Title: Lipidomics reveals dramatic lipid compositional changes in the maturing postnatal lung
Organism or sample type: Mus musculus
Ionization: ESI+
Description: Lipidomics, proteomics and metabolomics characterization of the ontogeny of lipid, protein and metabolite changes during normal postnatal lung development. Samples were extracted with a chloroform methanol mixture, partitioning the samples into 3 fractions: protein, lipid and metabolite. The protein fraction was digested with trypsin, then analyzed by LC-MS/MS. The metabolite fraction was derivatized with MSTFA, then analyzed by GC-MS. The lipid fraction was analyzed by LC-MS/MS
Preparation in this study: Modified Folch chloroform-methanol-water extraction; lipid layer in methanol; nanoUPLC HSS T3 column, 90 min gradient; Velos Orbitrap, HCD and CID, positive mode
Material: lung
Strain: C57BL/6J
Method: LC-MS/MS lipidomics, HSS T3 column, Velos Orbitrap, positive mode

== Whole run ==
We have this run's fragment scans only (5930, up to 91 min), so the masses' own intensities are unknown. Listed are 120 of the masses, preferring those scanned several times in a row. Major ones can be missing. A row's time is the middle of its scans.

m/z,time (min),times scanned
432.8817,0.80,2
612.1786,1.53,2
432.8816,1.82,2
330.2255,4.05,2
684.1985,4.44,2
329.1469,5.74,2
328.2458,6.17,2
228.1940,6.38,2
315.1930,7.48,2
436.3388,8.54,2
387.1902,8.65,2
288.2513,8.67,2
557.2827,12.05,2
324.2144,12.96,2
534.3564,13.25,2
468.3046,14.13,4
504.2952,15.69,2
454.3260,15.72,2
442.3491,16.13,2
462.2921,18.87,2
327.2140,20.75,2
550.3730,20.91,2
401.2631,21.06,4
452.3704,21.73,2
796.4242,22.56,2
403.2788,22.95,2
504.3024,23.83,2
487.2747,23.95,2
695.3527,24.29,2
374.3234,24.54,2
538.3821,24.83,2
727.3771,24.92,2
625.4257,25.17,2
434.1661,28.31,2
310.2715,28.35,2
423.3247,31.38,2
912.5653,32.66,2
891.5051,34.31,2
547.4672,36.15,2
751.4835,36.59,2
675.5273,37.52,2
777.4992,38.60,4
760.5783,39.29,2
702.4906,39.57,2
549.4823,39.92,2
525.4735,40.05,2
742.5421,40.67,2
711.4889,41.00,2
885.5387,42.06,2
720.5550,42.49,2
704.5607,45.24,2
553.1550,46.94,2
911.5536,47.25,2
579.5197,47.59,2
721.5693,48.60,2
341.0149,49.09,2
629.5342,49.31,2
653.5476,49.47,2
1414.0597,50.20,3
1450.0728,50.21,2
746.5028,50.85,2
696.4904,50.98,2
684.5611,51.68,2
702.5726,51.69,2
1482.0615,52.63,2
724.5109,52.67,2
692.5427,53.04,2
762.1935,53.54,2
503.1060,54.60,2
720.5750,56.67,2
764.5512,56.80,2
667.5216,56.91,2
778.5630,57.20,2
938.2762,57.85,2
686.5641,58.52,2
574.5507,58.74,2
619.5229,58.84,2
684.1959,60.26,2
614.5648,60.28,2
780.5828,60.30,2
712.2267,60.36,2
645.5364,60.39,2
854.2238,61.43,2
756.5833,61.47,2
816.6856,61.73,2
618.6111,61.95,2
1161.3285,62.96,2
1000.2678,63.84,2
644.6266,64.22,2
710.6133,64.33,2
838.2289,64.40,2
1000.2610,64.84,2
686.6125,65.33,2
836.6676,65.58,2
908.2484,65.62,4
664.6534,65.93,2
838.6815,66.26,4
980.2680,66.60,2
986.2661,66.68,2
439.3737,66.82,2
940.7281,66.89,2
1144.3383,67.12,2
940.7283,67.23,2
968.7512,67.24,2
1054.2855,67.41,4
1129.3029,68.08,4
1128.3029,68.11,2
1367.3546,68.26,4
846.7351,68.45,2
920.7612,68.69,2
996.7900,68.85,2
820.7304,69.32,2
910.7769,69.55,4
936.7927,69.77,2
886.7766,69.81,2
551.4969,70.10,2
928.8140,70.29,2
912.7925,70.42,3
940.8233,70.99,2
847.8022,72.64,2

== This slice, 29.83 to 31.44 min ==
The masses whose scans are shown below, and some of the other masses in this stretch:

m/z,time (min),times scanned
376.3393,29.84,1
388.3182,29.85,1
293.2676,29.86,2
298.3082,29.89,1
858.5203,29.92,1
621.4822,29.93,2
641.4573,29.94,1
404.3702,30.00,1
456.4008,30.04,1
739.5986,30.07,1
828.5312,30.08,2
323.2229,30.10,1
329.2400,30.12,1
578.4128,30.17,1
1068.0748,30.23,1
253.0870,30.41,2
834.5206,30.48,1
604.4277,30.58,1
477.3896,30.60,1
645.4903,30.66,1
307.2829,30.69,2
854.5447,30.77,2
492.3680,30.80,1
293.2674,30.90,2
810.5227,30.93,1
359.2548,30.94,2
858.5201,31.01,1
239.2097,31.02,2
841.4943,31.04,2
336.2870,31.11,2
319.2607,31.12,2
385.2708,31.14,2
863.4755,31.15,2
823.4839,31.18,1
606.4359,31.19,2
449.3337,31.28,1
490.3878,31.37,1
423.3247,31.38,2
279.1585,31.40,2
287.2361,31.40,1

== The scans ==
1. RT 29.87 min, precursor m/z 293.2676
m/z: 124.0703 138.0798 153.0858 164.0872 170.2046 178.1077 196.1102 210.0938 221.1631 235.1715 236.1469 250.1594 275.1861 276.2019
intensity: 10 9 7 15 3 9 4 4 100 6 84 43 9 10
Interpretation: Composition C17H33N4+; not identified further. This scan alone may not settle the call. Some main peaks are unassigned, so the spectrum may be mixed.

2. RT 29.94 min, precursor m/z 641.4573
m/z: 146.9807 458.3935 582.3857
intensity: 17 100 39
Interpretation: Ion C33H67N2NaO6P+, likely [M+Na]+ of C33H67N2O6P; structure open. (p = 0.98). Class: Sphingolipids.
Assigned peaks: 582.3857 C30H58NNaO6P+; 458.3935 C28H53NNaO2+; 146.9807 C2H5NaO4P+

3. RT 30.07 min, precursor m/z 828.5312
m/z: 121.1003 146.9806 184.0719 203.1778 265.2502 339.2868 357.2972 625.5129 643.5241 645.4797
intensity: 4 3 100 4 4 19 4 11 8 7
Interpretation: Ion C44H79NO11P+, likely [M+H]+ of C44H78NO11P; structure open. (p = 0.92). Class: Glycerophospholipids.
Assigned peaks: 645.4797 C36H70O7P+; 643.5241 C41H71O5+; 357.2972 C21H41O4+; 339.2868 C21H39O3+; 203.1778 C15H23+; 184.0719 C5H15NO4P+

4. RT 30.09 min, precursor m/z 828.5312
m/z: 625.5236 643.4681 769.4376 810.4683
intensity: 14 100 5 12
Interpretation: Ion C44H79NO11P+, likely [M+H]+ of C44H78NO11P; structure open. (p = 0.86) Class: Glycerophospholipids. This scan alone may not settle the call.

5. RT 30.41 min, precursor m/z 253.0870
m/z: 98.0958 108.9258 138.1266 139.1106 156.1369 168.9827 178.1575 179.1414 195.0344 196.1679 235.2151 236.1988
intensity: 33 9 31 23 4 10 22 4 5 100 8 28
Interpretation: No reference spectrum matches. No formula scored well.

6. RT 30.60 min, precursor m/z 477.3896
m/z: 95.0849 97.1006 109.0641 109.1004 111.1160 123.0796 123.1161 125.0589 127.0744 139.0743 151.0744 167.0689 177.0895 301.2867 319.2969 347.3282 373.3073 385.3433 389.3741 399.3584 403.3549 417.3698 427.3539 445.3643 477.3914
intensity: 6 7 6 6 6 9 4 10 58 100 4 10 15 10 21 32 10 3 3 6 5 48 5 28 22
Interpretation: Composition C30H53O4+; not identified further. (p = 0.99).
Assigned peaks: 477.3914 C30H53O4+ precursor; 445.3643 C29H49O3+; 427.3539 C29H47O2+; 417.3698 C28H49O2+; 403.3549 C27H47O2+; 399.3584 C28H47O+; 373.3073 C25H41O2+; 347.3282 C24H43O+; 319.2969 C22H39O+; 301.2867 C22H37+; 177.0895 C11H13O2+; 167.0689 C9H11O3+; 151.0744 C9H11O2+; 139.0743 C8H11O2+; 127.0744 C7H11O2+; 125.0589 C7H9O2+; 123.0796 C8H11O+; 111.1160 C8H15+; 109.1004 C8H13+; 109.0641 C7H9O+; 97.1006 C7H13+; 95.0849 C7H11+

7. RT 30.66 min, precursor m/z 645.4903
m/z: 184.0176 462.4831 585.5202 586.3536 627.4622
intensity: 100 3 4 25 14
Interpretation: Best ion formula, uncertain: C35H70N2O6P+.

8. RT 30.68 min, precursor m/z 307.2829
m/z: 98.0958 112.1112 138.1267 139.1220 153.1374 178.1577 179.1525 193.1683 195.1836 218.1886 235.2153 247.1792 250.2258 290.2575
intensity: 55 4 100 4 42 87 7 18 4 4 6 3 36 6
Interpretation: Ion C18H35N4+, likely [M+H]+ of C18H34N4; structure open. (p = 0.99).
Chance of each structure for C18H34N4 [M+H]+: 0.22 CC1(C)CC(=NN=C2CC(C)(C)NC(C)(C)C2)CC(C)(C)N1; 0.09 CCC1CC(=NN=C2CC(C)(C)NC(C)(C)C2)CC(C)(C)N1; 0.69 something else
Assigned peaks: 290.2575 C18H32N3+; 250.2258 C15H28N3+; 235.2153 C15H27N2+; 218.1886 C15H24N+; 195.1836 C12H23N2+; 193.1683 C12H21N2+; 179.1525 C11H19N2+; 178.1577 C12H20N+; 153.1374 C9H17N2+; 139.1220 C8H15N2+; 138.1267 C9H16N+; 98.0958 C6H12N+

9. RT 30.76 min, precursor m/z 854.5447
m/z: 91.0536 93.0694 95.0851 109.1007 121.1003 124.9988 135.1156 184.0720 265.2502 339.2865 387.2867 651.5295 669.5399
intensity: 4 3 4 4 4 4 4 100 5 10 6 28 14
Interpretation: Probably PS 40:5;O, C46H80NO11P, as [M+H]+. (p = 0.76).
Assigned peaks: 387.2867 C25H39O3+; 339.2865 C21H39O3+; 265.2502 C18H33O+; 184.0720 C5H15NO4P+; 121.1003 C9H13+; 109.1007 C8H13+; 95.0851 C7H11+

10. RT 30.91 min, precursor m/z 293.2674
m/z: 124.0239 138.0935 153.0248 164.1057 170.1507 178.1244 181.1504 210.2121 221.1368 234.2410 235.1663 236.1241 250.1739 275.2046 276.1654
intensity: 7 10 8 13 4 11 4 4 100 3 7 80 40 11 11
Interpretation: Composition C17H33N4+; not identified further. This scan alone may not settle the call. Some main peaks are unassigned, so the spectrum may be mixed.

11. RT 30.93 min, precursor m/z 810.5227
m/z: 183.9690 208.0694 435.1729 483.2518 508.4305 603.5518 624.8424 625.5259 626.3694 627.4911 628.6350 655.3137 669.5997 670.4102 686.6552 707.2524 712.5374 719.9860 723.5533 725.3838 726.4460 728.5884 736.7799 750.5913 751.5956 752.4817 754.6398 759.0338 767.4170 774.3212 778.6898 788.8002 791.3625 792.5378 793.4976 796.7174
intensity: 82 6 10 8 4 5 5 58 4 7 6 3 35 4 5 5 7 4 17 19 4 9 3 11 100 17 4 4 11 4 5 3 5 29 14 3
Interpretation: Best ion formula, uncertain: C44H77NO10P+. This scan alone may not settle the call. Some main peaks are unassigned, so the spectrum may be mixed.

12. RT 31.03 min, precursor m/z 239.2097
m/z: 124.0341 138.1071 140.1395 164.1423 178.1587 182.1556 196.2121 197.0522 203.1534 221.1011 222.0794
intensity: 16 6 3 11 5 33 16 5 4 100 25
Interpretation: Composition C14H27N2O+; not identified further. This scan alone may not settle the call. Some main peaks are unassigned, so the spectrum may be mixed.

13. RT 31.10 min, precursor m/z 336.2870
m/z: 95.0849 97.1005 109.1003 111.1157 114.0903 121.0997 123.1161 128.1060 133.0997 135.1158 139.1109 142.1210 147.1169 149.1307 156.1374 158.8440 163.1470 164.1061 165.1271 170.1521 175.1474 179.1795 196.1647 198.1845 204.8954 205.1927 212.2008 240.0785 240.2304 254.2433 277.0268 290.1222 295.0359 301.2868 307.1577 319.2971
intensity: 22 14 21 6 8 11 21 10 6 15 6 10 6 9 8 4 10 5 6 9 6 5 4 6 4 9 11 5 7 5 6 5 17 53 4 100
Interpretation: Composition C21H38NO2+; not identified further.

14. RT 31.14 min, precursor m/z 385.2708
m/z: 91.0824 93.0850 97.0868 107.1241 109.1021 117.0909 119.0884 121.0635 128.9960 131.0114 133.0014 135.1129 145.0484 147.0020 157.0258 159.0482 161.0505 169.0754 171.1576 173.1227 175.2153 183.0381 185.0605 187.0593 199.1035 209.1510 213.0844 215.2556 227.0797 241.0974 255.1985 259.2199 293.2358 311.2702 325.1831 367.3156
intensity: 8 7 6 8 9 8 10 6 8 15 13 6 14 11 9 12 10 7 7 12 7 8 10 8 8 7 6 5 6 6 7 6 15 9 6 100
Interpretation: Best ion formula, uncertain: C25H37O3+. Some main peaks are unassigned, so the spectrum may be mixed.

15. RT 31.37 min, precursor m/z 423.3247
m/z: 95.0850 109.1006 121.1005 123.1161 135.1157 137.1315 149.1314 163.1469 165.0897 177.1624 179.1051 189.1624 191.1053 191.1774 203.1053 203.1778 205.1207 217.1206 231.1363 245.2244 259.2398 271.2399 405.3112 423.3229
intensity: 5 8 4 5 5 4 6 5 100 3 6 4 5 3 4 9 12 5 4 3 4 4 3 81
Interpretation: Composition C29H43O2+; not identified further. (p = 1.00). Class: Prenol lipids.
Assigned peaks: 423.3229 C29H43O2+ precursor; 271.2399 C20H31+; 231.1363 C15H19O2+; 217.1206 C14H17O2+; 205.1207 C13H17O2+; 203.1778 C15H23+; 191.1053 C12H15O2+; 179.1051 C11H15O2+; 165.0897 C10H13O2+; 163.1469 C12H19+; 149.1314 C11H17+; 135.1157 C10H15+; 123.1161 C9H15+; 109.1006 C8H13+; 95.0850 C7H11+

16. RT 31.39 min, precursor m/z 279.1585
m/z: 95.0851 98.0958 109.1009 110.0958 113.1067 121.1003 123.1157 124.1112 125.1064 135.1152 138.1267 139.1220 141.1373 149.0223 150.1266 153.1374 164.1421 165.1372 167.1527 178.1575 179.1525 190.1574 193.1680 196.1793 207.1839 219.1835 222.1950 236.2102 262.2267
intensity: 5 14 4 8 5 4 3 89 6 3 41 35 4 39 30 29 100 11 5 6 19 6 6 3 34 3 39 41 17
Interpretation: Best ion formula, uncertain: C16H23O4+. Some main peaks are unassigned, so the spectrum may be mixed.

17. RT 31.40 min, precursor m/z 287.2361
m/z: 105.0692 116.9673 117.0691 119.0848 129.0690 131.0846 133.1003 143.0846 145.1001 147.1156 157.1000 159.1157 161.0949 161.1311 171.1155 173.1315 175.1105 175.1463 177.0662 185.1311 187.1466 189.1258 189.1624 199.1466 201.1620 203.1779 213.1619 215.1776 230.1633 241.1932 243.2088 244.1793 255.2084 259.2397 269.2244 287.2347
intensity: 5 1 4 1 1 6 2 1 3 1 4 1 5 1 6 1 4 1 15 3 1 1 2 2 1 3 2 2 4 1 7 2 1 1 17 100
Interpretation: Tentatively the lipid FA 20:4 (C20H32O2, [M+H-H2O]+). (p = 0.60).
Assigned peaks: 287.2347 C20H31O+ precursor; 269.2244 C20H29+; 259.2397 C19H31+; 255.2084 C19H27+; 243.2088 C18H27+; 241.1932 C18H25+; 215.1776 C16H23+; 213.1619 C16H21+; 203.1779 C15H23+; 201.1620 C15H21+; 199.1466 C15H19+; 189.1624 C14H21+; 189.1258 C13H17O+; 187.1466 C14H19+; 185.1311 C14H17+; 175.1463 C13H19+; 175.1105 C12H15O+; 173.1315 C13H17+; 171.1155 C13H15+; 161.1311 C12H17+; 161.0949 C11H13O+; 159.1157 C12H15+; 157.1000 C12H13+; 147.1156 C11H15+; 145.1001 C11H13+; 143.0846 C11H11+; 133.1003 C10H13+; 131.0846 C10H11+; 129.0690 C10H9+; 119.0848 C9H11+; 117.0691 C9H9+; 105.0692 C8H9+

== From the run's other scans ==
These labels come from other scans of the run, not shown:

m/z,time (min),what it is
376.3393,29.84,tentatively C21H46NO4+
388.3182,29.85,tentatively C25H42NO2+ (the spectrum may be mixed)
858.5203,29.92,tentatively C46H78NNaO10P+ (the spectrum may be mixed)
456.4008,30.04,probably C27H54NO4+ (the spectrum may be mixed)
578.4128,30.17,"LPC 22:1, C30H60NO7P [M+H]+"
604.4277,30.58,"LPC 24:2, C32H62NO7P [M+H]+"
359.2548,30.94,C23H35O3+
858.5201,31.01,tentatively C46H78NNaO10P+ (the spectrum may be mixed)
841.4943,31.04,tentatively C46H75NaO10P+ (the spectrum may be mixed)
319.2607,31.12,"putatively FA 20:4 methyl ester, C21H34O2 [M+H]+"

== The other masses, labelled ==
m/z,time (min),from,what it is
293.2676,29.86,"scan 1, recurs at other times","probably C17H33N4+ (the spectrum may be mixed) (perhaps background, or a peak's tail)"
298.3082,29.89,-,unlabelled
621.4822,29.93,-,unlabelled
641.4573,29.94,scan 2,probably C33H67N2O6P [M+Na]+
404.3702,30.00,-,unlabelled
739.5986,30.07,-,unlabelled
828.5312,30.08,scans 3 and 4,probably C44H78NO11P [M+H]+
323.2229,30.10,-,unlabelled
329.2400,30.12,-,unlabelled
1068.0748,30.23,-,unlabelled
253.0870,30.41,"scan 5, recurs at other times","unlabelled (perhaps background, or a peak's tail)"
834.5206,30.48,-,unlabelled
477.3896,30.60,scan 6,C30H53O4+
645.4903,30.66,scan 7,tentatively C35H70N2O6P+
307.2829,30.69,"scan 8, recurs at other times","probably C18H34N4 [M+H]+ (perhaps background, or a peak's tail)"
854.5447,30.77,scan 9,"likely PS 40:5;O, C46H80NO11P [M+H]+"
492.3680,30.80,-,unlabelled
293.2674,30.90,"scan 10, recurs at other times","probably C17H33N4+ (the spectrum may be mixed) (perhaps background, or a peak's tail)"
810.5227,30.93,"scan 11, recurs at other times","tentatively C44H77NO10P+ (the spectrum may be mixed) (perhaps background, or a peak's tail)"
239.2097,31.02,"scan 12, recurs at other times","probably C14H27N2O+ (the spectrum may be mixed) (perhaps background, or a peak's tail)"
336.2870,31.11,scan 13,probably C21H38NO2+
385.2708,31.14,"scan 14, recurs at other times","tentatively C25H37O3+ (the spectrum may be mixed) (perhaps background, or a peak's tail)"
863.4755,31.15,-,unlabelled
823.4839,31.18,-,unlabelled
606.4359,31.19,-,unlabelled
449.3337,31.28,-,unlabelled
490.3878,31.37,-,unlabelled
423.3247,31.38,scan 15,C29H43O2+
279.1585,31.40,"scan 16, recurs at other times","tentatively C16H23O4+ (the spectrum may be mixed) (perhaps background, or a peak's tail)"
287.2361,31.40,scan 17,"tentatively FA 20:4, C20H32O2 [M+H-H2O]+"